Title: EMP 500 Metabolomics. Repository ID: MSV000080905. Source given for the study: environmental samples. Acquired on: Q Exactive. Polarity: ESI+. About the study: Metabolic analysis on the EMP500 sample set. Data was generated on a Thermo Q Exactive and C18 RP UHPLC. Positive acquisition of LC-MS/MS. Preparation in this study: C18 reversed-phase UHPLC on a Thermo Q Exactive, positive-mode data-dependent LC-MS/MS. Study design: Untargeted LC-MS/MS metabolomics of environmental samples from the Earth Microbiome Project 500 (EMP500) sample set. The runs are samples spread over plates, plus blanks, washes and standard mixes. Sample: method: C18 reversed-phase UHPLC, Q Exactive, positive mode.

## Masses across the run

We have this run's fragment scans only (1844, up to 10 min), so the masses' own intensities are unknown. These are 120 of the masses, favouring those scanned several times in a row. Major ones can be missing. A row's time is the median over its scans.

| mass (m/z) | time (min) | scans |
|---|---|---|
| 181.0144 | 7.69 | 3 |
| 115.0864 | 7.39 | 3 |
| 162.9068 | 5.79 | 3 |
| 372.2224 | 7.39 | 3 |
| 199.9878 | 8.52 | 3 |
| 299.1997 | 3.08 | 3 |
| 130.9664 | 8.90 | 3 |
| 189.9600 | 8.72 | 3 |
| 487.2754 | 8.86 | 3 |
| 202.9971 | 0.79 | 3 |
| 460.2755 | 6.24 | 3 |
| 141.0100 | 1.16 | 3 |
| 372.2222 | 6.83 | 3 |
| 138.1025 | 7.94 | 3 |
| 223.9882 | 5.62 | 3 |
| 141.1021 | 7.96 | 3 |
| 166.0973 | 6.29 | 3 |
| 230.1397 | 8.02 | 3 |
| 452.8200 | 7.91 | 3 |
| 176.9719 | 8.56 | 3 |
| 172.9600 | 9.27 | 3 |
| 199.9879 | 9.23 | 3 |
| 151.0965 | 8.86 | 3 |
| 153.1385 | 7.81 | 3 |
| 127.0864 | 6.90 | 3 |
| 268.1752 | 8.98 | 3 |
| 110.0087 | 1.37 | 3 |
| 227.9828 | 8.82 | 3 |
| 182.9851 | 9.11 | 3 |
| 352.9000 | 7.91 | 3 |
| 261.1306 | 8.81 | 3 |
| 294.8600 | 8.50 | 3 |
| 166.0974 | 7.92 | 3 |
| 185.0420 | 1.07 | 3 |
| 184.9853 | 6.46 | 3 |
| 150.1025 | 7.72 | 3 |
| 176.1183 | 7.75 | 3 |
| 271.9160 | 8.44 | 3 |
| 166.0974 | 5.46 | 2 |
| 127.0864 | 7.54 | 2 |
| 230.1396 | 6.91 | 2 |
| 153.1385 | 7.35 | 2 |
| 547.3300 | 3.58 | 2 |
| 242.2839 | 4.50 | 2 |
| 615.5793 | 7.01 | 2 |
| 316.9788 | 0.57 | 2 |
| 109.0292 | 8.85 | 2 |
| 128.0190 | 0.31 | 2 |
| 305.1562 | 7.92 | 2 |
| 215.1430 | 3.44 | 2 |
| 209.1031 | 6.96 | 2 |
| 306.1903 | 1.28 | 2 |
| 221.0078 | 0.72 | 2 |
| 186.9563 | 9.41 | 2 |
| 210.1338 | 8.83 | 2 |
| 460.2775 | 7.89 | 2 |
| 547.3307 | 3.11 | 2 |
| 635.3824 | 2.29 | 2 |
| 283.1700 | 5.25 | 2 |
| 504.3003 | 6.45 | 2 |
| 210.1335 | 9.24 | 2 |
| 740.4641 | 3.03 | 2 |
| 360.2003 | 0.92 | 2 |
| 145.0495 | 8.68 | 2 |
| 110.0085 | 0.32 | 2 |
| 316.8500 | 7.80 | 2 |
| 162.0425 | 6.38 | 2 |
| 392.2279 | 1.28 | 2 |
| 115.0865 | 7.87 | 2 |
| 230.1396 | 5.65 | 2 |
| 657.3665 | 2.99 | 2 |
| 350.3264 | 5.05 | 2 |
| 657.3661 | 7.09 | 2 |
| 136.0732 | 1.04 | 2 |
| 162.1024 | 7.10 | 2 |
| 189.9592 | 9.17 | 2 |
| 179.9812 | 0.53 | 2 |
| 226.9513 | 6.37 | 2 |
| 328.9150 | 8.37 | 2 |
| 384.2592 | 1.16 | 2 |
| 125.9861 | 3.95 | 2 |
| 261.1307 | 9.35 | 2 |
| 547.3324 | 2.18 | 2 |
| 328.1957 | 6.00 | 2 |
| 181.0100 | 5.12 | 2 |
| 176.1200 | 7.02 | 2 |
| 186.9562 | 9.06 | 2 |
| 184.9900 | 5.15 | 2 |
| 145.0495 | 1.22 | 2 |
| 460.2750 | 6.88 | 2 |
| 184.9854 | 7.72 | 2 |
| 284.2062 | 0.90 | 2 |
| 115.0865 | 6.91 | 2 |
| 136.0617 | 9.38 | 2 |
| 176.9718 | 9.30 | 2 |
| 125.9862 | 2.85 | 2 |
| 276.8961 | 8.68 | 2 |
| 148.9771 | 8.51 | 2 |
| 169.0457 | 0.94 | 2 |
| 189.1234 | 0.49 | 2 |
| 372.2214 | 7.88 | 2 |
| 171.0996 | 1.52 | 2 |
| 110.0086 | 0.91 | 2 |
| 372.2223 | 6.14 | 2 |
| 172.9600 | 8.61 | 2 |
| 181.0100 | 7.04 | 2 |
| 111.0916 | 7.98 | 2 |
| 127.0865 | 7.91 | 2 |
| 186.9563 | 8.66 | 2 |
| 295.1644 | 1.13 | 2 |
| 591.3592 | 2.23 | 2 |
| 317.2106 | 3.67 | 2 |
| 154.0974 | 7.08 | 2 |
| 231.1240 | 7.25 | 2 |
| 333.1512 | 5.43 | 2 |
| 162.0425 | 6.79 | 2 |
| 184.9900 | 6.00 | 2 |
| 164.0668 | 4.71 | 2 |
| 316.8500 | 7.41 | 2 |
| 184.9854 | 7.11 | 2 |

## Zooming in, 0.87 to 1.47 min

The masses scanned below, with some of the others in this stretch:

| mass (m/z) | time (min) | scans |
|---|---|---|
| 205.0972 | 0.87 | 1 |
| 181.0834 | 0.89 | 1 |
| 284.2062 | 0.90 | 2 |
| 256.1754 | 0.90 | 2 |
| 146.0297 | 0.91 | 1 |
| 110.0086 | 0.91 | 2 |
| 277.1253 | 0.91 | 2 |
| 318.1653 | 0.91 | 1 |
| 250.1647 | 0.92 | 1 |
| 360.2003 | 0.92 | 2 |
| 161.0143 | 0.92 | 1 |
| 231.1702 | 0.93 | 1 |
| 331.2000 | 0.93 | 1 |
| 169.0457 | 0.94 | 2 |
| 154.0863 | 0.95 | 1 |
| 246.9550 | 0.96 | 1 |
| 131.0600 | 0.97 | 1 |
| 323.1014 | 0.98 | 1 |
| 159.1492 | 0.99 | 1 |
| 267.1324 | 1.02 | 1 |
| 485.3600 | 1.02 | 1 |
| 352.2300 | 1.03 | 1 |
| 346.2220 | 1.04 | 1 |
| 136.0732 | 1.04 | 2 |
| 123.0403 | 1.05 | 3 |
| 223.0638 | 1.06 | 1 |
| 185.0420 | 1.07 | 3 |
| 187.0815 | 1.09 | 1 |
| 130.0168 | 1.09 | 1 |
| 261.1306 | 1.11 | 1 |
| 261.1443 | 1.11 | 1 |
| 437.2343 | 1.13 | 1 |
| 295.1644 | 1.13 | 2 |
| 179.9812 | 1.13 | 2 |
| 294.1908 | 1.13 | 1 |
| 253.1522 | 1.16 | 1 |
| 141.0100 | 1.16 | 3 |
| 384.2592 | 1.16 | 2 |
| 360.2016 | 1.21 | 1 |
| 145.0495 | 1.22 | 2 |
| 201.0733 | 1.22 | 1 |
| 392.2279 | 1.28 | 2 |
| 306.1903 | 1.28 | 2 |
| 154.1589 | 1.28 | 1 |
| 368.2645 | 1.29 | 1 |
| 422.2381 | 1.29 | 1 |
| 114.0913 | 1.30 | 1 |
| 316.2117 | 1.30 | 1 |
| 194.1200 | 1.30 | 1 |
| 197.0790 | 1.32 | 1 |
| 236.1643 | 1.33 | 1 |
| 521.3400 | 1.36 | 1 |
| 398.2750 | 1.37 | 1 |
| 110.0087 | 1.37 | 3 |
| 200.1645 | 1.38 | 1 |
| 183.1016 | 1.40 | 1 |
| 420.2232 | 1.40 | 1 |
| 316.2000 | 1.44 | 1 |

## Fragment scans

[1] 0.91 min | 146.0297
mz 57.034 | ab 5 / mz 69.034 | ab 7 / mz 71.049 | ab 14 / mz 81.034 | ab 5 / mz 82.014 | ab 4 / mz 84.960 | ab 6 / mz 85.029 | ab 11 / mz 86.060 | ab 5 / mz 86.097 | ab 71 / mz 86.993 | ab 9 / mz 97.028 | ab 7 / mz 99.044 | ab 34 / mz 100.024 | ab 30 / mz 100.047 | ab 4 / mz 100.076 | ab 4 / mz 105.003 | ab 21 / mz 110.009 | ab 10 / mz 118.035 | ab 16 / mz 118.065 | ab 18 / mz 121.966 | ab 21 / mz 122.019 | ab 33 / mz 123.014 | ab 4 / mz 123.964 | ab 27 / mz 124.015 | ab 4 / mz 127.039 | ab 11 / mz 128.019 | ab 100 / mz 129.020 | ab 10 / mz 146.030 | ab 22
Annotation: Neutral losses: H2O to 128.019, CO to 118.035, 2 H2O to 110.009, CH2O2 to 100.024.

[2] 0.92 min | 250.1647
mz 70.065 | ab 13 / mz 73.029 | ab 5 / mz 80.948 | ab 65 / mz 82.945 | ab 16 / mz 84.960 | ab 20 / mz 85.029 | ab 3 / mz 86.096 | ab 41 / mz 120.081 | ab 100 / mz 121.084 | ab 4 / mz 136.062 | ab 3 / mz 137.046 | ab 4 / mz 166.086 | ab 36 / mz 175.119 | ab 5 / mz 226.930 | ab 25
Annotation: The ion is C11H24NO5+. Another ion of the same compound would help confirm this. (p = 0.92).
Assigned peaks: 70.065 C4H8N+ | 73.029 C3H5O2+ | 86.096 C5H12N+ | 120.081 C8H10N+ | 166.086 C9H12NO2+

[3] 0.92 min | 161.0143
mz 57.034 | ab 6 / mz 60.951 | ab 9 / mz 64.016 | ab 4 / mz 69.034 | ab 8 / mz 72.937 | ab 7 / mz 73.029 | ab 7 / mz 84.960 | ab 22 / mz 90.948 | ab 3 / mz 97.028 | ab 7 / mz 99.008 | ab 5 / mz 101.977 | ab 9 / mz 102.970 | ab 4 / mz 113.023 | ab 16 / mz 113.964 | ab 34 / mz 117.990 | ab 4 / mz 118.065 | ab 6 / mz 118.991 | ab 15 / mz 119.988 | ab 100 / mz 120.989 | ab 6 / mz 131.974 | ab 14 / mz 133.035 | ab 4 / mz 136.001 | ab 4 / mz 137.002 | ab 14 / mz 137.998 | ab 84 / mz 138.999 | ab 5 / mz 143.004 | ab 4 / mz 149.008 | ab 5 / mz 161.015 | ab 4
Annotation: By mass alone: 113.023 C5H5O3+, 99.008 C4H3O3+, 97.028 C5H5O2+.

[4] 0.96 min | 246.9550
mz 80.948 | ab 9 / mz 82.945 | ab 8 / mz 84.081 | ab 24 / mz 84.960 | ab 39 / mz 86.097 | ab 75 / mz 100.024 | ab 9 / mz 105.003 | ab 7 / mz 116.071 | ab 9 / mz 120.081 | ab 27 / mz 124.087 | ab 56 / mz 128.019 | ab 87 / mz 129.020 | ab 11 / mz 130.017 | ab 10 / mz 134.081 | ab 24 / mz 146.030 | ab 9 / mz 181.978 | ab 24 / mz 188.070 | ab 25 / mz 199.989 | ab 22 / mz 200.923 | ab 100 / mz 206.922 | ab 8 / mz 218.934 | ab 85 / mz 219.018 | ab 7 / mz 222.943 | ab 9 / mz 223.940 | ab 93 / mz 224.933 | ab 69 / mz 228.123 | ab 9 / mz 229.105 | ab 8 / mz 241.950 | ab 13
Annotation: No annotation.

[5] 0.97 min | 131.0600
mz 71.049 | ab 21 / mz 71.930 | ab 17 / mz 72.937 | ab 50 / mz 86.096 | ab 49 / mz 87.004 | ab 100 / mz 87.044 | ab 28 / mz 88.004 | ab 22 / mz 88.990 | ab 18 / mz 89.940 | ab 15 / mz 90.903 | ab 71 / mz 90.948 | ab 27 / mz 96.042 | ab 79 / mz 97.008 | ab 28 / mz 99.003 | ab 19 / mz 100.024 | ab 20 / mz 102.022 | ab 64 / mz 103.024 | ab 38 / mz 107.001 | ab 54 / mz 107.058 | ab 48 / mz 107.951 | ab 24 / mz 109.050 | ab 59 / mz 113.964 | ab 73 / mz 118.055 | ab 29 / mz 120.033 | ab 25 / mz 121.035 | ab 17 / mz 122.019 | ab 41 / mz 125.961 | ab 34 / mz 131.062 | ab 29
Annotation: No annotation.

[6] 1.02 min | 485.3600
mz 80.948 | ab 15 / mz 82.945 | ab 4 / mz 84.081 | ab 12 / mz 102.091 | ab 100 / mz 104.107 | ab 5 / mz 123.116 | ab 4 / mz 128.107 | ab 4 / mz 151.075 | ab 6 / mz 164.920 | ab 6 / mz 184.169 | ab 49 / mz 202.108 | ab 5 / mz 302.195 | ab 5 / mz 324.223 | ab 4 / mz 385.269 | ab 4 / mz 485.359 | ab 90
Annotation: C26H49N2O6+; most likely C26H48N2O6 as [M+H]+. No structure assigned. (p = 0.95).
Assigned peaks: 84.081 C5H10N+ | 102.091 C5H12NO+ | 104.107 C5H14NO+ | 123.116 C9H15+ | 128.107 C7H14NO+ | 151.075 C9H11O2+ | 184.169 C11H22NO+ | 202.108 C9H16NO4+ | 385.269 C20H37N2O5+ | 485.359 C26H49N2O6+ precursor
Structure candidates for C26H48N2O6 [M+H]+, most likely first: CC1(C)CC(OC(=O)CCC(=O)OC2CC(C)(C)N(CCO)C(C)(C)C2)CC(C)(C)N1CCO 0.49 | CCON1C(C)(C)CC(OC(=O)CCC(=O)OC2CC(C)(C)N(OCC)C(C)(C)C2)CC1(C)C 0.05 | not listed 0.46

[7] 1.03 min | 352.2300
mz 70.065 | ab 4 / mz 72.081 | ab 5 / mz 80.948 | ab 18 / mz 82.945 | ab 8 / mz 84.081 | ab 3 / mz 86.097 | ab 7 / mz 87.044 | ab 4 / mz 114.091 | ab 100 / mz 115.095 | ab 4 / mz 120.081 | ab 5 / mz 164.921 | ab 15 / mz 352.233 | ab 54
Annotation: Ranked ion formulas (unconfirmed): C20H34NO2S+ 0.52. If right, neutral C20H33NO2S, [M+H]+. If C20H34NO2S+: peaks explained: 120.081 C8H10N+, 114.091 C6H12NO+, 86.097 C5H12N+, 72.081 C4H10N+.

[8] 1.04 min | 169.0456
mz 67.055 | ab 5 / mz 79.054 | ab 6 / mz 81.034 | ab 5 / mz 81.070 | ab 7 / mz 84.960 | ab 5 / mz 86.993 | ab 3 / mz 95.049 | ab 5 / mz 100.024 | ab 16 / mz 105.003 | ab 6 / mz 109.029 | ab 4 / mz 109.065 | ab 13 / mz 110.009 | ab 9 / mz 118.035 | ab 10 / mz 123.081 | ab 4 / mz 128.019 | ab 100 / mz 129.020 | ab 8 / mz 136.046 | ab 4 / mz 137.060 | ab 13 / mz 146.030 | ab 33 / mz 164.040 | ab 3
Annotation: Likely magnesium adduct ion: MgC5H9N2O3+. This scan alone may not settle the call. (p = 0.91)

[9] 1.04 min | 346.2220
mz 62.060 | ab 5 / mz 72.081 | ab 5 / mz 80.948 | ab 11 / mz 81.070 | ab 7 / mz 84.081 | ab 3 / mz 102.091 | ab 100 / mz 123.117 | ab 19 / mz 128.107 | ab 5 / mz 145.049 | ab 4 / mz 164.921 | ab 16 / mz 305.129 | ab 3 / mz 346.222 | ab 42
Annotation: C17H32NO6+; most likely C17H31NO6 as [M+H]+. No structure assigned. (p = 0.96).
Assigned peaks: 62.060 C2H8NO+ | 72.081 C4H10N+ | 81.070 C6H9+ | 102.091 C5H12NO+ | 123.117 C9H15+ | 128.107 C7H14NO+ | 145.049 C6H9O4+ | 346.222 C17H32NO6+ precursor
Structure candidates for C17H31NO6 [M+H]+, most likely first: CC1(C)CC(OC(=O)CCC(=O)OCCO)CC(C)(C)N1CCO (in silico) 0.16 | CC1(C)CC(OCCOC(=O)CCC(=O)O)CC(C)(C)N1CCO (in silico) 0.05 | not listed 0.79

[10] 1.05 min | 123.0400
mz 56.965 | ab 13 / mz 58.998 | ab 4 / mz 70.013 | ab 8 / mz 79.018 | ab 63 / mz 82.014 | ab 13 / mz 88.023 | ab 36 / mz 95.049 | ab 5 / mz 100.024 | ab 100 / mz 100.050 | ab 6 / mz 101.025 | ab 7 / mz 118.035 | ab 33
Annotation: No confident match or formula.

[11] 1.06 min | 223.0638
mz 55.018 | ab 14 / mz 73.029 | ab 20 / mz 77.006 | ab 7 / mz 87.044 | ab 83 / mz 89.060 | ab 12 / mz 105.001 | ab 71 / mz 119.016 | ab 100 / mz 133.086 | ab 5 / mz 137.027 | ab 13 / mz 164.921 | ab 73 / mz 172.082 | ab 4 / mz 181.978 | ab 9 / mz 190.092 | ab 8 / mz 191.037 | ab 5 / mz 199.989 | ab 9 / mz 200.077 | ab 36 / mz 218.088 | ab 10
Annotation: C8H15O5S+; most likely C8H14O5S as [M+H]+. No structure assigned. (p = 0.94).
Assigned peaks: 55.018 C3H3O+ | 73.029 C3H5O2+ | 77.006 C2H5OS+ | 87.044 C4H7O2+ | 89.060 C4H9O2+ | 105.001 C3H5O2S+ | 119.016 C4H7O2S+ | 137.027 C4H9O3S+ | 191.037 C7H11O4S+
Structure candidates for C8H14O5S [M+H]+, most likely first: methyl 3-(3-methoxy-3-oxopropyl)sulfinylpropanoate, COC(=O)CCS(=O)CCC(=O)OC 0.53 | not listed 0.47

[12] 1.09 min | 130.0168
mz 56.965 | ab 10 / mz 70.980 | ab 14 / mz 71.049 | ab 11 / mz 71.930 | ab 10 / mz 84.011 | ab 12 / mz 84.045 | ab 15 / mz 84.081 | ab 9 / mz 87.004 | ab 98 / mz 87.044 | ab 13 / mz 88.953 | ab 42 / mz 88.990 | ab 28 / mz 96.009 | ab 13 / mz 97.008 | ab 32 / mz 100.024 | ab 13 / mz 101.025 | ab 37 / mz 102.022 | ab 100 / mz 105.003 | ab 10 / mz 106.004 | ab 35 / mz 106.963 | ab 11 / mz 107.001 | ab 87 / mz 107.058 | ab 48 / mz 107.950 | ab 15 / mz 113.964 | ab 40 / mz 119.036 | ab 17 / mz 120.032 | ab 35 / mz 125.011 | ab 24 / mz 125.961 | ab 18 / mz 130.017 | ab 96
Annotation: Neutral losses: CO to 102.022, CH2O2 to 84.011.

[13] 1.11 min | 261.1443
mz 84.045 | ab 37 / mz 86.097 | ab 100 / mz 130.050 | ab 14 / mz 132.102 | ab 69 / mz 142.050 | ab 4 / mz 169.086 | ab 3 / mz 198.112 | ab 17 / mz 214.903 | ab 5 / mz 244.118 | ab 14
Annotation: [M+H]+ of gamma-Glutamylleucine (C11H20N2O5); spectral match. C(=O)(O)C(N)CCC(O)=NC(CC(C)C)C(=O)O No standard was run, so an isomer is possible.
Assigned peaks: 84.045 C4H6NO+ | 86.097 C5H12N+ | 130.050 C5H8NO3+ | 132.102 C6H14NO2+ | 142.050 C6H8NO3+ | 169.086 C9H13O3+ | 198.112 C10H16NO3+ | 244.118 C11H18NO5+

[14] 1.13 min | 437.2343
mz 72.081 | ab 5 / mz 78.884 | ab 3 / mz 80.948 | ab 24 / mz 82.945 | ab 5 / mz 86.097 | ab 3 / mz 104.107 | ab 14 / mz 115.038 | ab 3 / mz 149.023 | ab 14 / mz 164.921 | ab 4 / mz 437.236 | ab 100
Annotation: By mass alone: 104.107 C5H14NO+, 86.097 C5H12N+, 72.081 C4H10N+. Often a marker: 104.107 (choline); isomers are possible.

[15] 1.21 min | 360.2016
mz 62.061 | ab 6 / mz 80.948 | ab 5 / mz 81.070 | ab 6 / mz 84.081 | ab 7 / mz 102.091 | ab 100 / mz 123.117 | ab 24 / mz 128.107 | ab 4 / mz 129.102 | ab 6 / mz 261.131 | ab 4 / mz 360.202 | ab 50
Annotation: C17H30NO7+; most likely C17H29NO7 as [M+H]+. No structure assigned. (p = 0.91).
Assigned peaks: 62.061 C2H8NO+ | 81.070 C6H9+ | 84.081 C5H10N+ | 102.091 C5H12NO+ | 123.117 C9H15+ | 128.107 C7H14NO+ | 360.202 C17H30NO7+ precursor
Structure candidates for C17H29NO7 [M+H]+, most likely first: CC1(C)CC(OC(=O)CC(CC(=O)O)C(=O)O)CC(C)(C)N1CCO (in silico) 0.13 | not listed 0.87

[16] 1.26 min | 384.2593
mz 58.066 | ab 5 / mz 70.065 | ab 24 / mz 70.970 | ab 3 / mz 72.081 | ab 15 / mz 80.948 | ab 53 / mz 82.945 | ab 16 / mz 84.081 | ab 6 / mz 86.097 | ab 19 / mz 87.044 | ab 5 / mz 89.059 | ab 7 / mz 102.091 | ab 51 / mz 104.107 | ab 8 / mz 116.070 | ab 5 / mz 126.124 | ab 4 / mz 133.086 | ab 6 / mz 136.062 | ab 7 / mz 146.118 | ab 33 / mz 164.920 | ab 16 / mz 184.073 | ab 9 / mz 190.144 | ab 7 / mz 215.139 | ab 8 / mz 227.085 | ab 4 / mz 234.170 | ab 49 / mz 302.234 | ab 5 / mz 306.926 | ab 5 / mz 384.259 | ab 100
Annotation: By mass alone: 146.118 C7H16NO2+, 136.062 C5H6N5+, 116.070 C5H10NO2+, 104.107 C5H14NO+, 102.091 C5H12NO+, 89.059 C4H9O2+, 87.044 C4H7O2+, 86.097 C5H12N+, 84.081 C5H10N+, 72.081 C4H10N+, 70.065 C4H8N+, 58.066 C3H8N+. Often a marker: 70.065 (proline immonium); isomers are possible.

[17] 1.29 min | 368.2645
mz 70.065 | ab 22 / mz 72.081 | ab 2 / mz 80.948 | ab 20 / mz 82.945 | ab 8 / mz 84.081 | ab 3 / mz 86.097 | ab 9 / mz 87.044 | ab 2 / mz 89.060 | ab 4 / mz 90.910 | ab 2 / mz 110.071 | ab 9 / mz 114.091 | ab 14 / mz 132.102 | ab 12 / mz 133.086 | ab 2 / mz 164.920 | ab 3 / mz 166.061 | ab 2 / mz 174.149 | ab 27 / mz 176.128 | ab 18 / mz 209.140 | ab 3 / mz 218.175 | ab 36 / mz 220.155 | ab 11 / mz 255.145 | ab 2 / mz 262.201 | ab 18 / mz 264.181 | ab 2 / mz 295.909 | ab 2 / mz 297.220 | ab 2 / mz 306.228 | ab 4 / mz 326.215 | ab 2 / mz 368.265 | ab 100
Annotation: By mass alone: 174.149 C9H20NO2+, 132.102 C6H14NO2+, 114.091 C6H12NO+, 110.071 C5H8N3+, 89.060 C4H9O2+, 87.044 C4H7O2+, 86.097 C5H12N+, 84.081 C5H10N+, 72.081 C4H10N+, 70.065 C4H8N+. Often a marker: 110.071 (histidine immonium), 86.097 (leucine or isoleucine immonium), 70.065 (proline immonium); isomers are possible. Ranked ion formulas (unconfirmed): C17H38NO7+ 0.43.

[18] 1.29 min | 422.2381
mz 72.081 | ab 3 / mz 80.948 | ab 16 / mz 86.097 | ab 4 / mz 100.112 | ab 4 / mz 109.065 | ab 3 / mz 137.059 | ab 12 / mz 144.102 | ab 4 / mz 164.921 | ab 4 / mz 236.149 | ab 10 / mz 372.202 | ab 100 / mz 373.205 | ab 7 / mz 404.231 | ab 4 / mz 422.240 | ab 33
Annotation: Formula only (level 4): ion C19H36NO9+; adduct uncertain.
Assigned peaks: 100.112 C6H14N+ | 137.059 C8H9O2+ | 144.102 C7H14NO2+ | 236.149 C10H22NO5+ | 372.202 C18H30NO7+ | 422.240 C19H36NO9+ precursor

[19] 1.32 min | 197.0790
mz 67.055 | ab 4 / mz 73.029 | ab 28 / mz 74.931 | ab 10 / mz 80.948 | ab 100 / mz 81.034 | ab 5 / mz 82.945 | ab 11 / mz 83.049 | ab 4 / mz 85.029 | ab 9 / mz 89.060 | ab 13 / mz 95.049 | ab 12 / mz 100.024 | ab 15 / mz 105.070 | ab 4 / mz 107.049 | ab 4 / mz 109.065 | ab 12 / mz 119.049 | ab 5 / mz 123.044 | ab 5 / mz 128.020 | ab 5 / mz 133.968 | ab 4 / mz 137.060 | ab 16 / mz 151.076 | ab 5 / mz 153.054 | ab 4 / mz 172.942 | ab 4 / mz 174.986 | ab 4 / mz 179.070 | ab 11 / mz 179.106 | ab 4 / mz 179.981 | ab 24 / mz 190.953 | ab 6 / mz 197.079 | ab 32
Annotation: Neutral losses: H2O to 179.070. By mass alone: 137.060 C8H9O2+, 109.065 C7H9O+, 95.049 C6H7O+, 89.060 C4H9O2+, 85.029 C4H5O2+, 81.034 C5H5O+, 73.029 C3H5O2+.

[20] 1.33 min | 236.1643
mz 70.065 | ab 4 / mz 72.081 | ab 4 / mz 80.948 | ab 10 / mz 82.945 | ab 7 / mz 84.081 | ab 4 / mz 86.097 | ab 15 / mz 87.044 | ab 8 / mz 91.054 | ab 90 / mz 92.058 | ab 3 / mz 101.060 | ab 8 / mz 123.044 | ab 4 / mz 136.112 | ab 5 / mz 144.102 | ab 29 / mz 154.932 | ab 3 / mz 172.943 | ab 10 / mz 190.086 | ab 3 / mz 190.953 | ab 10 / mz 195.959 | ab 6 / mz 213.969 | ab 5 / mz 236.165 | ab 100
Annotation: The ion is C14H22NO2+. (p = 0.99).
Assigned peaks: 70.065 C4H8N+ | 72.081 C4H10N+ | 84.081 C5H10N+ | 86.097 C5H12N+ | 87.044 C4H7O2+ | 91.054 C7H7+ | 101.060 C5H9O2+ | 136.112 C9H14N+ | 144.102 C7H14NO2+ | 236.165 C14H22NO2+ precursor
Structure candidates for C14H22NO2 [M]+, most likely first: C[N+](C)(CCCCC(=O)O)Cc1ccccc1 (in silico) 0.17 | not listed 0.83

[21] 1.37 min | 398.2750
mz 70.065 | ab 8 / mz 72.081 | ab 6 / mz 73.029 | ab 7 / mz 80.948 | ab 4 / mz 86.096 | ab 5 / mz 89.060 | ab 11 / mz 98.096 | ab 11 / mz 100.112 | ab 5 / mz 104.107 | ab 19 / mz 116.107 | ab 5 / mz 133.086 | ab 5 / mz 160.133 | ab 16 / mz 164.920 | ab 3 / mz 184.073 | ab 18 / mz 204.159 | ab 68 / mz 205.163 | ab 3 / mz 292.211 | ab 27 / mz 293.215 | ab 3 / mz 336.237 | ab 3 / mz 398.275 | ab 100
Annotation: Tentatively CCN(CCOCCOCCOCCO)CCOCCOCCOCCO (C18H39NO8, [M+H]+). This scan alone may not settle the call. (p = 0.55).
Assigned peaks: 70.065 C4H8N+ | 72.081 C4H10N+ | 73.029 C3H5O2+ | 86.096 C5H12N+ | 89.060 C4H9O2+ | 98.096 C6H12N+ | 100.112 C6H14N+ | 104.107 C5H14NO+ | 116.107 C6H14NO+ | 160.133 C8H18NO2+ | 204.159 C10H22NO3+ | 292.211 C14H30NO5+ | 336.237 C16H34NO6+ | 398.275 C18H40NO8+ precursor
Structure candidates for C18H39NO8 [M+H]+, most likely first: CCN(CCOCCOCCOCCO)CCOCCOCCOCCO 0.55 | not listed 0.45

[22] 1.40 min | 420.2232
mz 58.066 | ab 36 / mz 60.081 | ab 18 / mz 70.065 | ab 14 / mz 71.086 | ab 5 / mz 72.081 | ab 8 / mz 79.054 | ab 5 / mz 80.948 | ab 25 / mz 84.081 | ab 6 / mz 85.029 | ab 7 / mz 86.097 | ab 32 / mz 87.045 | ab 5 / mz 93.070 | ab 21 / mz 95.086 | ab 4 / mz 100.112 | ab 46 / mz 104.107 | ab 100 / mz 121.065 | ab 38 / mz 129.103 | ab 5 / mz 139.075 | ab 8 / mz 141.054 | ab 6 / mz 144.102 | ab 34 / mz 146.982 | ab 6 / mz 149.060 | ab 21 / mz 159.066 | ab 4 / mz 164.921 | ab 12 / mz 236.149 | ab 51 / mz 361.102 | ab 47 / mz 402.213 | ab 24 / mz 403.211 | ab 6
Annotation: Neutral losses: H2O to 402.213. By mass alone: 144.102 C7H14NO2+, 141.054 C7H9O3+, 139.075 C8H11O2+, 121.065 C8H9O+, 104.107 C5H14NO+, 100.112 C6H14N+, 93.070 C7H9+, 86.097 C5H12N+, 85.029 C4H5O2+, 84.081 C5H10N+, 79.054 C6H7+, 72.081 C4H10N+, 71.086 C5H11+, 70.065 C4H8N+, 60.081 C3H10N+, 58.066 C3H8N+. Often a marker: 104.107 (choline), 86.097 (leucine or isoleucine immonium); isomers are possible.

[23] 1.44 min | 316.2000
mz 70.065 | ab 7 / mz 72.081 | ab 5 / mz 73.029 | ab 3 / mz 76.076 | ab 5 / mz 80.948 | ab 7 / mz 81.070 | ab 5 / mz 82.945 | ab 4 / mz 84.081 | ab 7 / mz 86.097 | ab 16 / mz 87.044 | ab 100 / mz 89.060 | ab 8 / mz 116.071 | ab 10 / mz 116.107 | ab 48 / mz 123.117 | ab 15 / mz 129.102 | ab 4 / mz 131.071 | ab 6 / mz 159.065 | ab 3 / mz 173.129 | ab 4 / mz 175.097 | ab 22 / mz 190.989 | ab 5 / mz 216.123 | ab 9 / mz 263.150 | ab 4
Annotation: By mass alone: 123.117 C9H15+, 116.107 C6H14NO+, 116.071 C5H10NO2+, 89.060 C4H9O2+, 87.044 C4H7O2+, 86.097 C5H12N+, 84.081 C5H10N+, 81.070 C6H9+, 70.065 C4H8N+. Often a marker: 86.097 (leucine or isoleucine immonium); isomers are possible.

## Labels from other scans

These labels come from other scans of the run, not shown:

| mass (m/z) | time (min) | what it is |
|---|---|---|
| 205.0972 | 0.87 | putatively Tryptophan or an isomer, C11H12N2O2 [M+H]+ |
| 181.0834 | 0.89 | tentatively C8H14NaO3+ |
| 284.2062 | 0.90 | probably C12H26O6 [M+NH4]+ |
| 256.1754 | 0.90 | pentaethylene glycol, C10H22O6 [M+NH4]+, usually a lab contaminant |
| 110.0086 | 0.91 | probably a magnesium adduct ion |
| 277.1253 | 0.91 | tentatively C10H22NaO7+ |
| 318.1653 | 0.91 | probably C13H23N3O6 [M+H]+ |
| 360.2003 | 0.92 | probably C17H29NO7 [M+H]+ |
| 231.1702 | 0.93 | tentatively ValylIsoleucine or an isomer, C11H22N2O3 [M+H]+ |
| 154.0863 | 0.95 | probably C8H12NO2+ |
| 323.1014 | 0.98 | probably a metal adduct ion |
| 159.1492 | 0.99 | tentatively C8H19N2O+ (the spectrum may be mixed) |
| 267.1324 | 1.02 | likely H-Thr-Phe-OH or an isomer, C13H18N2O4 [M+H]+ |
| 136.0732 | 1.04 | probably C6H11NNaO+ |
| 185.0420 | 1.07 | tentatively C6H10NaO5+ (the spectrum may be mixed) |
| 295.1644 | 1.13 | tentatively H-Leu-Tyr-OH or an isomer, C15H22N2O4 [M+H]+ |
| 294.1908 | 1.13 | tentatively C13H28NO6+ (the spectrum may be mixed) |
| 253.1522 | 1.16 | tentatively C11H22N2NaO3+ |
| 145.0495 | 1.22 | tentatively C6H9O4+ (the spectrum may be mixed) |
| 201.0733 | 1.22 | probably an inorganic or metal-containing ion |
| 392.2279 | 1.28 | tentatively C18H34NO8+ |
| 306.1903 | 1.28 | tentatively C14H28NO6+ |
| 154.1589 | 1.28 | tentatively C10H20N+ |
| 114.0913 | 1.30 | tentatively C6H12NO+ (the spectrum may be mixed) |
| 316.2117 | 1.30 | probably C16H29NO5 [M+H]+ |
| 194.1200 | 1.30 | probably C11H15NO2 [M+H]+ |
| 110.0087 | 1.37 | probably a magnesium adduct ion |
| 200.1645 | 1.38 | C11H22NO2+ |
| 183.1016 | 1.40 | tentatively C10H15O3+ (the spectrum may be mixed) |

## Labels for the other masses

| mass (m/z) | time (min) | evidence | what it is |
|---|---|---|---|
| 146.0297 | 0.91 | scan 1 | unassigned |
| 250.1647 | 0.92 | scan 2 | probably C11H24NO5+ |
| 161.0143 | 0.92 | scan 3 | unassigned |
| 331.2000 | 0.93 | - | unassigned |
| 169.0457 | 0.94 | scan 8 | probably a magnesium adduct ion |
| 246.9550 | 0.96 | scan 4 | unassigned |
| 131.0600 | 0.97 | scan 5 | unassigned |
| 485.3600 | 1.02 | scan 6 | probably C26H48N2O6 [M+H]+ |
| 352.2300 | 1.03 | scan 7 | unassigned |
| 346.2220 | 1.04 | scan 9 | probably C17H31NO6 [M+H]+ |
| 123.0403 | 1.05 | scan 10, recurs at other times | unassigned (perhaps background, or a peak's tail) |
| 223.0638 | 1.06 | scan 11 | probably C8H14O5S [M+H]+ |
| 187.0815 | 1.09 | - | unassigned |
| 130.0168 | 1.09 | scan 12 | unassigned |
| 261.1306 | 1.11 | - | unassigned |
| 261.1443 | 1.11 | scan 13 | putatively gamma-Glutamylleucine or an isomer, C11H20N2O5 [M+H]+ |
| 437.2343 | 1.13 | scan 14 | unassigned |
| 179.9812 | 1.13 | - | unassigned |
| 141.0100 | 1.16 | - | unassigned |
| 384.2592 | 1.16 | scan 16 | unassigned |
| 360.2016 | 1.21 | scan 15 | probably C17H29NO7 [M+H]+ |
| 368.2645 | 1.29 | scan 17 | unassigned |
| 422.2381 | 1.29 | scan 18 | C19H36NO9+ |
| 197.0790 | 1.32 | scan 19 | unassigned |
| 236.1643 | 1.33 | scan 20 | C14H22NO2+ |
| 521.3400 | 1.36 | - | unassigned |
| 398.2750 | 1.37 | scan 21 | tentatively CCN(CCOCCOCCOCCO)CCOCCOCCOCCO, C18H39NO8 [M+H]+, usually a lab contaminant |
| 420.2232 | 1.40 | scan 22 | unassigned |
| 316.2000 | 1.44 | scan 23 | unassigned |